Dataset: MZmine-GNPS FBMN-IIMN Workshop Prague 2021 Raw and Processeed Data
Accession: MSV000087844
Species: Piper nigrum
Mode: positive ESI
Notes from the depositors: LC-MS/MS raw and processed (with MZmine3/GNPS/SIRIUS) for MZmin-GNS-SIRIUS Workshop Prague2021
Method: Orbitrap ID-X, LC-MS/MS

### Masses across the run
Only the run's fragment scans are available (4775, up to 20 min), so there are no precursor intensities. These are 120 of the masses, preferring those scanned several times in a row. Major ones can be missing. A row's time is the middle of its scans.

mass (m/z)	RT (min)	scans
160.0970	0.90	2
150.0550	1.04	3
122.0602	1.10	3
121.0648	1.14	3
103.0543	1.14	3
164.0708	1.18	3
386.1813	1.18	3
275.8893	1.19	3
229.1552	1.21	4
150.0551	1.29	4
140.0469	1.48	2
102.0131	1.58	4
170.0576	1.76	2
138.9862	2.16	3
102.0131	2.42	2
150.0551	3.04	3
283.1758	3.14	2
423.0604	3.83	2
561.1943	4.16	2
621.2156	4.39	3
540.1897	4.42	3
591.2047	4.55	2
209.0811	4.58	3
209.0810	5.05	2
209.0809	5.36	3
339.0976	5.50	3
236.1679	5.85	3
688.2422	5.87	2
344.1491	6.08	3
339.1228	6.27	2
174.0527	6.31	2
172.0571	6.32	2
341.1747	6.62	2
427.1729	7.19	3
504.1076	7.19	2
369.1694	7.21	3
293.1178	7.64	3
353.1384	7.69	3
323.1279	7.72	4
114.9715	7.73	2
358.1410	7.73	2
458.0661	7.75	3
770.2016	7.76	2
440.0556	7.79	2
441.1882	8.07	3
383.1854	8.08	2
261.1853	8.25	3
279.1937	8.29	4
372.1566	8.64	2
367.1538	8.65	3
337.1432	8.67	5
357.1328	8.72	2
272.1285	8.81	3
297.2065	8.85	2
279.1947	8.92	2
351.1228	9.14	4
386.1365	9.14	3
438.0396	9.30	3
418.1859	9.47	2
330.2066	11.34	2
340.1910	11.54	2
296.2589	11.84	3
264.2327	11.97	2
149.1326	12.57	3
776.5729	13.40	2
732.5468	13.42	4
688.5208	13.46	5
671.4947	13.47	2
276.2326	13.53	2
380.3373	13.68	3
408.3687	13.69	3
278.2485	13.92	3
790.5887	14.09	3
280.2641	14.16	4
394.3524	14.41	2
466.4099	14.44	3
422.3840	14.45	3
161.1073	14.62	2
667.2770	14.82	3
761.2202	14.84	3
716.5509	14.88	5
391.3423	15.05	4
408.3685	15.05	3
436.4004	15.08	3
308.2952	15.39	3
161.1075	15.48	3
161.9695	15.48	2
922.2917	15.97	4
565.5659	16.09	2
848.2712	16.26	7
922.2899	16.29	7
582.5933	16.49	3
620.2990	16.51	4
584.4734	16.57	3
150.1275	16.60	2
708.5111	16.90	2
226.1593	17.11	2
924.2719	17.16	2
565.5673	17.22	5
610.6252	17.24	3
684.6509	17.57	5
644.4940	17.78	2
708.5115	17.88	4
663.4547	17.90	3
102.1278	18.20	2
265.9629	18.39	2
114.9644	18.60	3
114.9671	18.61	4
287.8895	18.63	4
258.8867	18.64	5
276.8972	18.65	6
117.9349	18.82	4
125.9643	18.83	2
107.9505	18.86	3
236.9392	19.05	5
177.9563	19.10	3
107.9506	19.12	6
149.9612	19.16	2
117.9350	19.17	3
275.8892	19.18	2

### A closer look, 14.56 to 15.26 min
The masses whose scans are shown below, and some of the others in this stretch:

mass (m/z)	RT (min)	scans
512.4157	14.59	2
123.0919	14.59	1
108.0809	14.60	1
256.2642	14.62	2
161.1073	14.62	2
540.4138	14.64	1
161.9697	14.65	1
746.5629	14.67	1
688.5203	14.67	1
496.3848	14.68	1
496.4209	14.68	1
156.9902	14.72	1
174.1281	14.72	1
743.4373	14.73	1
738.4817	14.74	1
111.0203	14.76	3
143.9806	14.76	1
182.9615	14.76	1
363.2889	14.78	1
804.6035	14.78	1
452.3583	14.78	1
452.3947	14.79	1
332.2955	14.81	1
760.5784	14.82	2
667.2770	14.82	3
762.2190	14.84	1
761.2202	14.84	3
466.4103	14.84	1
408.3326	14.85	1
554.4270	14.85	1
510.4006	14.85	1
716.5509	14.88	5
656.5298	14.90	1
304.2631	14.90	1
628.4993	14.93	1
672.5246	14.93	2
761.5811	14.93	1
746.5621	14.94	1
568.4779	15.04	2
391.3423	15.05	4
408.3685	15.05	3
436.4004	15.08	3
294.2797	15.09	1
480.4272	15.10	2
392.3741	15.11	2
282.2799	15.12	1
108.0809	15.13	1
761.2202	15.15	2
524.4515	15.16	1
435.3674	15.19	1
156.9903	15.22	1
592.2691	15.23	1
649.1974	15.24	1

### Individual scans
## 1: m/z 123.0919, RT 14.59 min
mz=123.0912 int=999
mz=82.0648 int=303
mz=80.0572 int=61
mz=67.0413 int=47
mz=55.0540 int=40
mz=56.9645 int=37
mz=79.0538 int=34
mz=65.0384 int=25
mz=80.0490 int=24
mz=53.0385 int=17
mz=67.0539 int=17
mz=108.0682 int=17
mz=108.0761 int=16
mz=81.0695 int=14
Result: Fragments with one fitting formula: 82.0648 C5H8N+, 80.0490 C5H6N+, 79.0538 C6H7+, 65.0384 C5H5+, 55.0540 C4H7+. Candidate ion formulas, none certain: C7H11N2+, score 0.85. The first would be C7H10N2 as [M+H]+. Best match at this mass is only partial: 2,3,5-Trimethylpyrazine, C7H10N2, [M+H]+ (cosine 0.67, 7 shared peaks).

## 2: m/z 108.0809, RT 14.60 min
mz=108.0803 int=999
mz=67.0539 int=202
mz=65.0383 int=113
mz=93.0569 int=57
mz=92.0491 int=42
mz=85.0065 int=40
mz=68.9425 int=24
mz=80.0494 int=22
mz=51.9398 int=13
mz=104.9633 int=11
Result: C7H9N, seen as [M+H]+. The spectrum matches 2,6-Dimethylpyridine, Cc1cccc(C)n1 (MSI level 2). Stereochemistry is not determined. (Organoheterocyclic compounds > Pyridines and derivatives)

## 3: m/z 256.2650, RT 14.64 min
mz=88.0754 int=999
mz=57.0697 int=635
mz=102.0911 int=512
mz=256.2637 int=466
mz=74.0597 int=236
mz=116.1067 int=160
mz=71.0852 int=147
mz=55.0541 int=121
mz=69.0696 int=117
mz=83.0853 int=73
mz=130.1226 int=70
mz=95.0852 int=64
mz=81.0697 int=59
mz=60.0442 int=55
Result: Palmitamide, C16H33NO, [M+H]+, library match (level 2). SMILES C(CCCCCCC)CCCCCCCC(N)=O In shorthand, FA 16:0 amide. The spectrum does not place double bonds or branches. Belongs to Fatty Acyls.

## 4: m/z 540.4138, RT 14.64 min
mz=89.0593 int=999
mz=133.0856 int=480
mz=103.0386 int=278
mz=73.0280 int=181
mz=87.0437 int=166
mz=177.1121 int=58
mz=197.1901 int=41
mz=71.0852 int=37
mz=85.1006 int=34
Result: Peaks explained: 177.1121 C8H17O4+, 133.0856 C6H13O3+, 103.0386 C4H7O3+, 89.0593 C4H9O2+, 87.0437 C4H7O2+, 73.0280 C3H5O2+. Ion C27H58NO9+, likely [M+NH4]+ of C27H54O9; structure open. Class: Carboxylic acids and derivatives.
Ranked candidates for C27H54O9 [M+NH4]+:
  CCCCCCCCCCCCCOCCOCCOCCOCCOCCOCCOCC(=O)O, p=27%
  CCCCCCCCCCCCCOC(=O)COCCOCCOCCOCCOCCOCCO (in silico), p=3%
  none of these, p=70%

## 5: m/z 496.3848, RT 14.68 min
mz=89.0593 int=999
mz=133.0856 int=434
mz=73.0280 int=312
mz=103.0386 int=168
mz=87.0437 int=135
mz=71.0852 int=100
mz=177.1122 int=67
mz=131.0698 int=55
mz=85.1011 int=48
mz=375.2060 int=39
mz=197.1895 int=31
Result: Ion C25H54NO8+, likely [M+NH4]+ of C25H50O8; structure open. Class: Carboxylic acids and derivatives. A better scan would help confirm this.

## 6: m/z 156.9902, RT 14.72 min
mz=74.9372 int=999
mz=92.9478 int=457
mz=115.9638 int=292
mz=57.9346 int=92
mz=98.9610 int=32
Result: Likely inorganic or metal-containing ion.

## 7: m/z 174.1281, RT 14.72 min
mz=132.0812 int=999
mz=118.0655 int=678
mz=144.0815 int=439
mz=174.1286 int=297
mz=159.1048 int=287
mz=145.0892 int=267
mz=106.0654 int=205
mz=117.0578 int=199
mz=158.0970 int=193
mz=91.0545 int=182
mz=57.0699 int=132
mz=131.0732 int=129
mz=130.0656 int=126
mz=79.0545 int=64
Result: Mass differences fit C3H6 to 132.0812, C4H8 to 118.0655, C5H8 to 106.0654. Fragments with one fitting formula: 106.0654 C7H8N+, 91.0545 C7H7+, 79.0545 C6H7+. Formula: undetermined. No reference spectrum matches.

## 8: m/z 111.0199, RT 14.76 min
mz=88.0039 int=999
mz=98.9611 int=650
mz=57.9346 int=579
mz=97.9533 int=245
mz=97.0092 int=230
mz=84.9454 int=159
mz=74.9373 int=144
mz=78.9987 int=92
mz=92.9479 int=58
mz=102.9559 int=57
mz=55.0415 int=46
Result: Likely inorganic or metal-containing ion.

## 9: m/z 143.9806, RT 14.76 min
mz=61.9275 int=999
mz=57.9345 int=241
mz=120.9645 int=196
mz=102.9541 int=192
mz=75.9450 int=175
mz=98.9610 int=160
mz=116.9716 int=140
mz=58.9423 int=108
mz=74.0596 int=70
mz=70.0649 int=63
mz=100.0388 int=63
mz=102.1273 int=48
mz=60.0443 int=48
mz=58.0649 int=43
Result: Likely inorganic or metal-containing ion.

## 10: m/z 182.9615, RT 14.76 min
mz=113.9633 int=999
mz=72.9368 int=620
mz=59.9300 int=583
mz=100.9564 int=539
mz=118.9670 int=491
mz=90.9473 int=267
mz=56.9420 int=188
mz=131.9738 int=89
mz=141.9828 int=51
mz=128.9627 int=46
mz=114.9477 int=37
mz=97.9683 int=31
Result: Likely inorganic or metal-containing ion.

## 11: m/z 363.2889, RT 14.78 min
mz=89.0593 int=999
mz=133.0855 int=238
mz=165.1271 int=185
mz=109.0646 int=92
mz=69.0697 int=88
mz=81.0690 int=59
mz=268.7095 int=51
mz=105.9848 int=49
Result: Fragments with one fitting formula: 165.1271 C11H17O+, 133.0855 C6H13O3+, 109.0646 C7H9O+, 89.0593 C4H9O2+, 69.0697 C5H9+. Formula: undetermined. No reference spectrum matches.

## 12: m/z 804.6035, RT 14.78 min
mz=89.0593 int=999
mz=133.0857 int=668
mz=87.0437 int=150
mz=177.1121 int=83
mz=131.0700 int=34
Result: Fragments with one fitting formula: 133.0857 C6H13O3+, 89.0593 C4H9O2+, 87.0437 C4H7O2+. Formula: undetermined. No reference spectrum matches.

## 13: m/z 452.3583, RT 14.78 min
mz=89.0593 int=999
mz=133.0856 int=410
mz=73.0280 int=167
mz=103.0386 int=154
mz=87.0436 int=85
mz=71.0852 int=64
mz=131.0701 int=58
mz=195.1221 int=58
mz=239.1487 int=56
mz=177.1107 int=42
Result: Ion C23H50NO7+, likely [M+NH4]+ of C23H46O7; structure open.
Ranked candidates for C23H46O7 [M+NH4]+:
  C=CCCCCCCCCCOCCOCCOCCOCCOCCOCCO, p=11%
  CCCCCCCCCCCCC(=O)OCCOCCOCCOCCOCCO (in silico), p=5%
  none of these, p=84%

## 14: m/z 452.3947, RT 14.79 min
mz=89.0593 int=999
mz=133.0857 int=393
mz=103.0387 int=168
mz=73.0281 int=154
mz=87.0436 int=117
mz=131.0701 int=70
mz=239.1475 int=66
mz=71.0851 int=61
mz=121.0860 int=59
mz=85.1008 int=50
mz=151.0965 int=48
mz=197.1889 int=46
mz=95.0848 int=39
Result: Tentatively CCCCCCCCCCCCCCOCCOCCOCCOCCOCCO or a related isomer (C24H50O6, [M+NH4]+). Class: Organooxygen compounds.

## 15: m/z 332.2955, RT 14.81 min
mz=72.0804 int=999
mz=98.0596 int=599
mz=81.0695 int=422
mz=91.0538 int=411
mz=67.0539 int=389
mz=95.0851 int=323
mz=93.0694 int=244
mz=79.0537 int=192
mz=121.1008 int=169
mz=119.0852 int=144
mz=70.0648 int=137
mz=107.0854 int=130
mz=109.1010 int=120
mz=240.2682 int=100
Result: Ion C22H38NO+, likely [M+H]+ of C22H37NO; structure open.

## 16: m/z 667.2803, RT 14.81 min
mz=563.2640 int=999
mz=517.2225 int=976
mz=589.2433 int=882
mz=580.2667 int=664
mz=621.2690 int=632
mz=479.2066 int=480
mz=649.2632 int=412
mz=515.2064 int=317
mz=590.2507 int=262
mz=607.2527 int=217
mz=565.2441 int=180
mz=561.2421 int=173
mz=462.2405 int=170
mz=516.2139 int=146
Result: Ion C37H39N4O8+, likely [M+H]+ of C37H38N4O8; structure open. Class: Tetrapyrroles and derivatives.
Ranked candidates for C37H38N4O8 [M+H]+:
  C=CC1=C(C)C2=NC1=CC1=NC(=C(CC)C1=CO)C=C1N=C3C(=C1C)C(=O)OC(O)(C(=O)OC)C3=C1NC(=C2)C(C)C1CCC(=O)OCC, p=17%
  none of these, p=83%

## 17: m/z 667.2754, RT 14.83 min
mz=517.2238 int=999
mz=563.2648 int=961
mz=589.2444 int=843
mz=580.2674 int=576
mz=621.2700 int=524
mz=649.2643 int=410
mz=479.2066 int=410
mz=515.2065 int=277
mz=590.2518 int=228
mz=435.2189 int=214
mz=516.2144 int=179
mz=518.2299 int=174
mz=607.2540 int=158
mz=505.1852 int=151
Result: Fragment formulas: 649.2643 C37H37N4O7+, 621.2700 C36H37N4O6+, 580.2674 C36H38NO6+, 563.2648 C34H35N4O4+. Ion C37H39N4O8+, likely [M+H]+ of C37H38N4O8; structure open. Class: Tetrapyrroles and derivatives.
Ranked candidates for C37H38N4O8 [M+H]+:
  C=CC1=C(C)C2=NC1=CC1=NC(=C(CC)C1=CO)C=C1N=C3C(=C1C)C(=O)OC(O)(C(=O)OC)C3=C1NC(=C2)C(C)C1CCC(=O)OCC, p=17%
  none of these, p=83%

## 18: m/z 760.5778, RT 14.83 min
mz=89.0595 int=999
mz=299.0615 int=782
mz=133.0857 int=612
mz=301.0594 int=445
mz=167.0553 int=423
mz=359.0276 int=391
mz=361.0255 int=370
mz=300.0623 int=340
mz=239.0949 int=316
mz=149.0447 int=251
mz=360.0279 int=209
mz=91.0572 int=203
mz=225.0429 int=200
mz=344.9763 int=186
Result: Tentative composition C38H82NO13+.

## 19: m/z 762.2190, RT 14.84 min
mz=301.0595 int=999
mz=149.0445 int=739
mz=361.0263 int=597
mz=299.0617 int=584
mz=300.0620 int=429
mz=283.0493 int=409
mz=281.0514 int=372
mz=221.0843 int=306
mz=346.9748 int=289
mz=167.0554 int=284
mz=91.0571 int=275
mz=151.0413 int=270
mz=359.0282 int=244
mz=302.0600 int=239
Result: Formula: undetermined. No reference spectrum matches.

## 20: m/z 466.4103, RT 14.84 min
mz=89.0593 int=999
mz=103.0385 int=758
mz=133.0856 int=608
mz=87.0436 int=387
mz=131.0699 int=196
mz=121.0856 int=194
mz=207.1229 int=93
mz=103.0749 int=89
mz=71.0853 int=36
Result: Ion C25H56NO6+, likely [M+NH4]+ of C25H52O6; structure open. A better scan would help confirm this.
Ranked candidates for C25H52O6 [M+NH4]+:
  CCCCCCCCCCCCCCCOCCOCCOCCOCCOCCO, p=21%
  CCCCCCCCCCCCCC(C)OCCOCCOCCOCCOCCO (in silico), p=4%
  none of these, p=75%

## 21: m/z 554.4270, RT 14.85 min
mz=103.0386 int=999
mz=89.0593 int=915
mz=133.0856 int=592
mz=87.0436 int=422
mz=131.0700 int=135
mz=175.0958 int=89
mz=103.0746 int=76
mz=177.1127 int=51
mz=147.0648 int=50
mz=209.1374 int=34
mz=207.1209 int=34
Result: Fragments: 175.0958 C8H15O4+, 133.0856 C6H13O3+, 131.0700 C6H11O3+, 103.0386 C4H7O3+, 89.0593 C4H9O2+, 87.0436 C4H7O2+. Ion C28H60NO9+, likely [M+NH4]+ of C28H56O9; structure open.
Ranked candidates for C28H56O9 [M+NH4]+:
  CCCCCCCCCCOCCOCCOCCOCCOCCOCCOCC(=O)OC(C)(C)C, p=13%
  CCCCCCCCCCCCCCOCCOCCOCCOCCOCCOCCOCC(=O)O, p=6%
  CCCCCCCCCCCCCCOC(=O)COCCOCCOCCOCCOCCOCCO (in silico), p=5%
  CCCCCCCCCCCCOCCOCCOCCOCCOCCOCCOCC(=O)OCC (in silico), p=4%
  none of these, p=72%

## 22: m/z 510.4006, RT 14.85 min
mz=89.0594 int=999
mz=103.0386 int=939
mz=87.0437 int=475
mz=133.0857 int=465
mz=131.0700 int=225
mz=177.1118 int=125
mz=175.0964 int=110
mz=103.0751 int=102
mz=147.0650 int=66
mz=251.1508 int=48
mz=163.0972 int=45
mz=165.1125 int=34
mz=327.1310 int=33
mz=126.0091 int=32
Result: Fragments: 133.0857 C6H13O3+, 103.0386 C4H7O3+, 89.0594 C4H9O2+, 87.0437 C4H7O2+. Ion C26H56NO8+, likely [M+NH4]+ of C26H52O8; structure open.
Ranked candidates for C26H52O8 [M+NH4]+:
  CCCCCCCCCCCCCCOCCOCCOCCOCCOCCOCC(=O)O, p=13%
  none of these, p=87%

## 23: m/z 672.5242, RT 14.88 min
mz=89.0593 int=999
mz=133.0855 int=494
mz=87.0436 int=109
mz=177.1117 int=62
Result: Peaks explained: 133.0855 C6H13O3+, 89.0593 C4H9O2+, 87.0436 C4H7O2+. Ion C34H74NO11+, likely [M+NH4]+ of C34H70O11; structure open. Class: Organooxygen compounds.
Ranked candidates for C34H70O11 [M+NH4]+:
  CCCCCCCCCCCCCCOCCOCCOCCOCCOCCOCCOCCOCCOCCOCCO, p=28%
  CCCCCCCCCCCCC(C)OCCOCCOCCOCCOCCOCCOCCOCCOCCOCCO (in silico), p=5%
  none of these, p=67%

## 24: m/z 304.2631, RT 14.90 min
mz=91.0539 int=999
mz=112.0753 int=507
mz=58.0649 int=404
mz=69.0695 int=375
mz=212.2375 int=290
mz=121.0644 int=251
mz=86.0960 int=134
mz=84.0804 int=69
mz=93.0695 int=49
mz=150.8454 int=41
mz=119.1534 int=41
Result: Assigned product ions: 212.2375 C14H30N+, 121.0644 C8H9O+, 112.0753 C6H10NO+, 91.0539 C7H7+, 69.0695 C5H9+, 58.0649 C3H8N+. Tentatively the lipid FA 15:3 amide of piperidine (C20H33NO, [M+H]+).

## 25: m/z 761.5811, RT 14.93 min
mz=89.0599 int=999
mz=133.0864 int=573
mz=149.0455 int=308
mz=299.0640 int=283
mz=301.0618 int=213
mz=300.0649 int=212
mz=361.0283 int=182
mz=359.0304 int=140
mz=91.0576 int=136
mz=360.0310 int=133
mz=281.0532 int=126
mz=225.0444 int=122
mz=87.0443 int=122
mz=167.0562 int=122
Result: Fragments with one fitting formula: 149.0455 C6H5N4O+, 89.0599 C4H9O2+, 87.0443 C4H7O2+. Formula: undetermined. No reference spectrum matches.

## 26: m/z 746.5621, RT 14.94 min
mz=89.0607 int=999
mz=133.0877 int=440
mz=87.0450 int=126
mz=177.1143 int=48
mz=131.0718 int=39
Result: Tentative composition C37H80NO13+. The call may need more than this one scan.

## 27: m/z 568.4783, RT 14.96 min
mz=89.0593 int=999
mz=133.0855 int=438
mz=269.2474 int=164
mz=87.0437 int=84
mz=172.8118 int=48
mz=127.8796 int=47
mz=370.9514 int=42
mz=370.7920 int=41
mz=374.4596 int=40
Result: Peaks explained: 269.2474 C17H33O2+, 87.0437 C4H7O2+. Ion C30H66NO8+, likely [M+NH4]+ of C30H62O8; structure open. Class: Organooxygen compounds.
Ranked candidates for C30H62O8 [M+NH4]+:
  CCCCCCCCCCCCCCCCOCCOCCOCCOCCOCCOCCOCCO, p=51%
  none of these, p=49%

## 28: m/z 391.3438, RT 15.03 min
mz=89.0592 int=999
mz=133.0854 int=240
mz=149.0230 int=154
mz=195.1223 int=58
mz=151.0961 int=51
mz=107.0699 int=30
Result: [M+H]+ of C22H46O5; probably 2-[2-[2-(2-tetradecoxyethoxy)ethoxy]ethoxy]ethanol, CCCCCCCCCCCCCCOCCOCCOCCOCCO or a near isomer. Class: Organooxygen compounds.

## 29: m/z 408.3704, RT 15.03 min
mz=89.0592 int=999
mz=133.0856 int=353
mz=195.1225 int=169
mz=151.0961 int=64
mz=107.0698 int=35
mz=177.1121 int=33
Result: Elutes with scan 28, and the two masses fit one molecule, C22H46O5, as [M+H]+ there and [M+NH4]+ here. That would make the ion C22H50NO5+.
Ranked candidates for C22H46O5 [M+NH4]+:
  2-[2-[2-(2-tetradecoxyethoxy)ethoxy]ethoxy]ethanol, CCCCCCCCCCCCCCOCCOCCOCCOCCO, p=58%
  none of these, p=42%

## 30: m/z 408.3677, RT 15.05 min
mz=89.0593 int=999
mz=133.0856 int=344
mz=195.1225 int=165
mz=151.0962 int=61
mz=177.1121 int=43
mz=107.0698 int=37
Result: Comes out with scan 28, and together they fit one molecule, C22H46O5, as [M+H]+ there and [M+NH4]+ here. The ion is then C22H50NO5+.
Ranked candidates for C22H46O5 [M+NH4]+:
  2-[2-[2-(2-tetradecoxyethoxy)ethoxy]ethoxy]ethanol, CCCCCCCCCCCCCCOCCOCCOCCOCCO, p=58%
  none of these, p=42%

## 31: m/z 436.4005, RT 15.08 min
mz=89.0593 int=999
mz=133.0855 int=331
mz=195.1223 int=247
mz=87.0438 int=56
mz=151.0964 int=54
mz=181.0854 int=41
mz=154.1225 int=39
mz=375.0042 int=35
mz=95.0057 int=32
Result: Ion C24H54NO5+, likely [M+NH4]+ of C24H50O5; structure open. Class: Organooxygen compounds.
Ranked candidates for C24H50O5 [M+NH4]+:
  2-[2-[2-(2-hexadecoxyethoxy)ethoxy]ethoxy]ethanol, CCCCCCCCCCCCCCCCOCCOCCOCCOCCO, p=51%
  none of these, p=49%

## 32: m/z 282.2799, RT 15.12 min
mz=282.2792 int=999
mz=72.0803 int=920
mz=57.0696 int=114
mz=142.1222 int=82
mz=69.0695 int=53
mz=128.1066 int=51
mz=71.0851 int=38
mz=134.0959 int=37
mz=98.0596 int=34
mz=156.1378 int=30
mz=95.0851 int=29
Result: Assigned ions: 72.0803 C4H10N+, 57.0696 C4H9+. The ion is C18H36NO+. May be an in-source fragment.

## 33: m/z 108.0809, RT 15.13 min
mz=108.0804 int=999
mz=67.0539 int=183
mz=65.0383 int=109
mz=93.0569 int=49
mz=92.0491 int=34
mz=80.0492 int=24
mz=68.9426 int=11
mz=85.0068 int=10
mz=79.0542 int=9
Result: Losses: C2H3N (acetonitrile) to 67.0539. [M+H]+ of 2,6-Dimethylpyridine (C7H9N); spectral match. Cc1cccc(C)n1 Alternative with the same formula: 3,5-Dimethylpyridine (Cc1cncc(C)c1). (Organoheterocyclic compounds > Pyridines and derivatives)

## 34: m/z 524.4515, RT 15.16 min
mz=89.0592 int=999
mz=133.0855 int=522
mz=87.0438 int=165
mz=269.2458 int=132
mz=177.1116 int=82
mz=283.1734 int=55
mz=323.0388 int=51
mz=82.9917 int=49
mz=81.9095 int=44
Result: Fragment formulas: 269.2458 C17H33O2+, 87.0438 C4H7O2+. Ion C28H62NO7+, likely [M+NH4]+ of C28H58O7; structure open.
Ranked candidates for C28H58O7 [M+NH4]+:
  CCCCCCCCCCCCCCCCOCCOCCOCCOCCOCCOCCO, p=45%
  CCCCCCCCCCCCCCC(C)OCCOCCOCCOCCOCCOCCO (in silico), p=4%
  none of these, p=51%

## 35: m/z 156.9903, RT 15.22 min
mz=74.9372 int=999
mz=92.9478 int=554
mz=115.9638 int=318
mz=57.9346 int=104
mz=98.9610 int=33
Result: Likely inorganic or metal-containing ion.

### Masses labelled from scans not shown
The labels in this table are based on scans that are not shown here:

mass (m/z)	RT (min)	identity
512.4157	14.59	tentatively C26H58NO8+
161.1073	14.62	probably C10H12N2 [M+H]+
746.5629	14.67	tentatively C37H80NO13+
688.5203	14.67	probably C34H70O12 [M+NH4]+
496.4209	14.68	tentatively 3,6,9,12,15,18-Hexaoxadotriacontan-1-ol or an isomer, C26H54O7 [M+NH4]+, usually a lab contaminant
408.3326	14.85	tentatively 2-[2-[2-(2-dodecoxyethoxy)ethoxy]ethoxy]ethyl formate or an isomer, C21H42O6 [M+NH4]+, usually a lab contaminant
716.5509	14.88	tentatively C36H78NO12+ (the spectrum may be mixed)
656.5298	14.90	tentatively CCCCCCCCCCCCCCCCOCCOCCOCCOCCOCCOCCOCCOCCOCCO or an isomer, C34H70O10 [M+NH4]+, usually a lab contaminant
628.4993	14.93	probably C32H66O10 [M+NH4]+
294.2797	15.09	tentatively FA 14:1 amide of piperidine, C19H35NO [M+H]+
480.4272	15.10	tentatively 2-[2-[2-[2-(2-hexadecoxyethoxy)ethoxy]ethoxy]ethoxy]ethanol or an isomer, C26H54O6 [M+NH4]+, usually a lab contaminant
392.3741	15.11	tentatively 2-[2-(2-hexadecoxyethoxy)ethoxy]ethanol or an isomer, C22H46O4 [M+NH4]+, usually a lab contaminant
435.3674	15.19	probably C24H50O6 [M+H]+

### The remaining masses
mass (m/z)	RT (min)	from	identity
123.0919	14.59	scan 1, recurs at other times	unassigned (perhaps background, or a peak's tail)
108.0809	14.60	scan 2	putatively 2,6-Dimethylpyridine, C7H9N [M+H]+, usually a lab contaminant
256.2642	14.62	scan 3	putatively Palmitamide or an isomer, C16H33NO [M+H]+, usually a lab contaminant
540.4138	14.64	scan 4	probably C27H54O9 [M+NH4]+
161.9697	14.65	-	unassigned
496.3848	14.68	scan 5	probably C25H50O8 [M+NH4]+
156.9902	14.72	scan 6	probably an inorganic or metal-containing ion
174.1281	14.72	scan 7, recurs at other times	unassigned (perhaps background, or a peak's tail)
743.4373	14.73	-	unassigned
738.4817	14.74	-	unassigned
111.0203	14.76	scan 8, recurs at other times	probably an inorganic or metal-containing ion (perhaps background, or a peak's tail)
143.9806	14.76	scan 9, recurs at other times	probably an inorganic or metal-containing ion (perhaps background, or a peak's tail)
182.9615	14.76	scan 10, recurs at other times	probably an inorganic or metal-containing ion (perhaps background, or a peak's tail)
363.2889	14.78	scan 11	unassigned
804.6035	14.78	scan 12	unassigned
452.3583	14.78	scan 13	probably C23H46O7 [M+NH4]+
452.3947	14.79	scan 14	tentatively CCCCCCCCCCCCCCOCCOCCOCCOCCOCCO or an isomer, C24H50O6 [M+NH4]+, usually a lab contaminant
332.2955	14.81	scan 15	probably C22H37NO [M+H]+
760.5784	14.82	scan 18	tentatively C38H82NO13+
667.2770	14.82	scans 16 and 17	probably C37H38N4O8 [M+H]+
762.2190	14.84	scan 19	unassigned
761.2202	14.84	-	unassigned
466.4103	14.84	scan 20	probably C25H52O6 [M+NH4]+
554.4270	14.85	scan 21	probably C28H56O9 [M+NH4]+
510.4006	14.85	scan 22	probably C26H52O8 [M+NH4]+
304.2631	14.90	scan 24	tentatively FA 15:3 amide of piperidine, C20H33NO [M+H]+
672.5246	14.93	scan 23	probably C34H70O11 [M+NH4]+
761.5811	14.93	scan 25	unassigned
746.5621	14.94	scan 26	tentatively C37H80NO13+
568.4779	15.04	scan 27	probably C30H62O8 [M+NH4]+, in a PEG-type series, so probably a contaminant
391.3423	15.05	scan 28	likely 2-[2-[2-(2-tetradecoxyethoxy)ethoxy]ethoxy]ethanol or an isomer, C22H46O5 [M+H]+, usually a lab contaminant
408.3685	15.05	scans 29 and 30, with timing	probably [M+NH4]+ of the molecule that gives 391.3423 (C22H46O5), usually a lab contaminant
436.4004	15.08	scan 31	probably C24H50O5 [M+NH4]+, in a PEG-type series, so probably a contaminant
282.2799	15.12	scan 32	C18H36NO+
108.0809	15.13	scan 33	putatively 2,6-Dimethylpyridine or an isomer, C7H9N [M+H]+, usually a lab contaminant
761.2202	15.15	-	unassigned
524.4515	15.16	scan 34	probably C28H58O7 [M+NH4]+, in a PEG-type series, so probably a contaminant
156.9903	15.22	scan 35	probably an inorganic or metal-containing ion
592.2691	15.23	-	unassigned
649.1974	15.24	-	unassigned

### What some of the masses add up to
- At 15.05 min, 2 masses probably come from one molecule, likely 2-[2-[2-(2-tetradecoxyethoxy)ethoxy]ethoxy]ethanol or an isomer (C22H46O5), usually a lab contaminant: 391.3423 [M+H]+ and 408.3685 [M+NH4]+.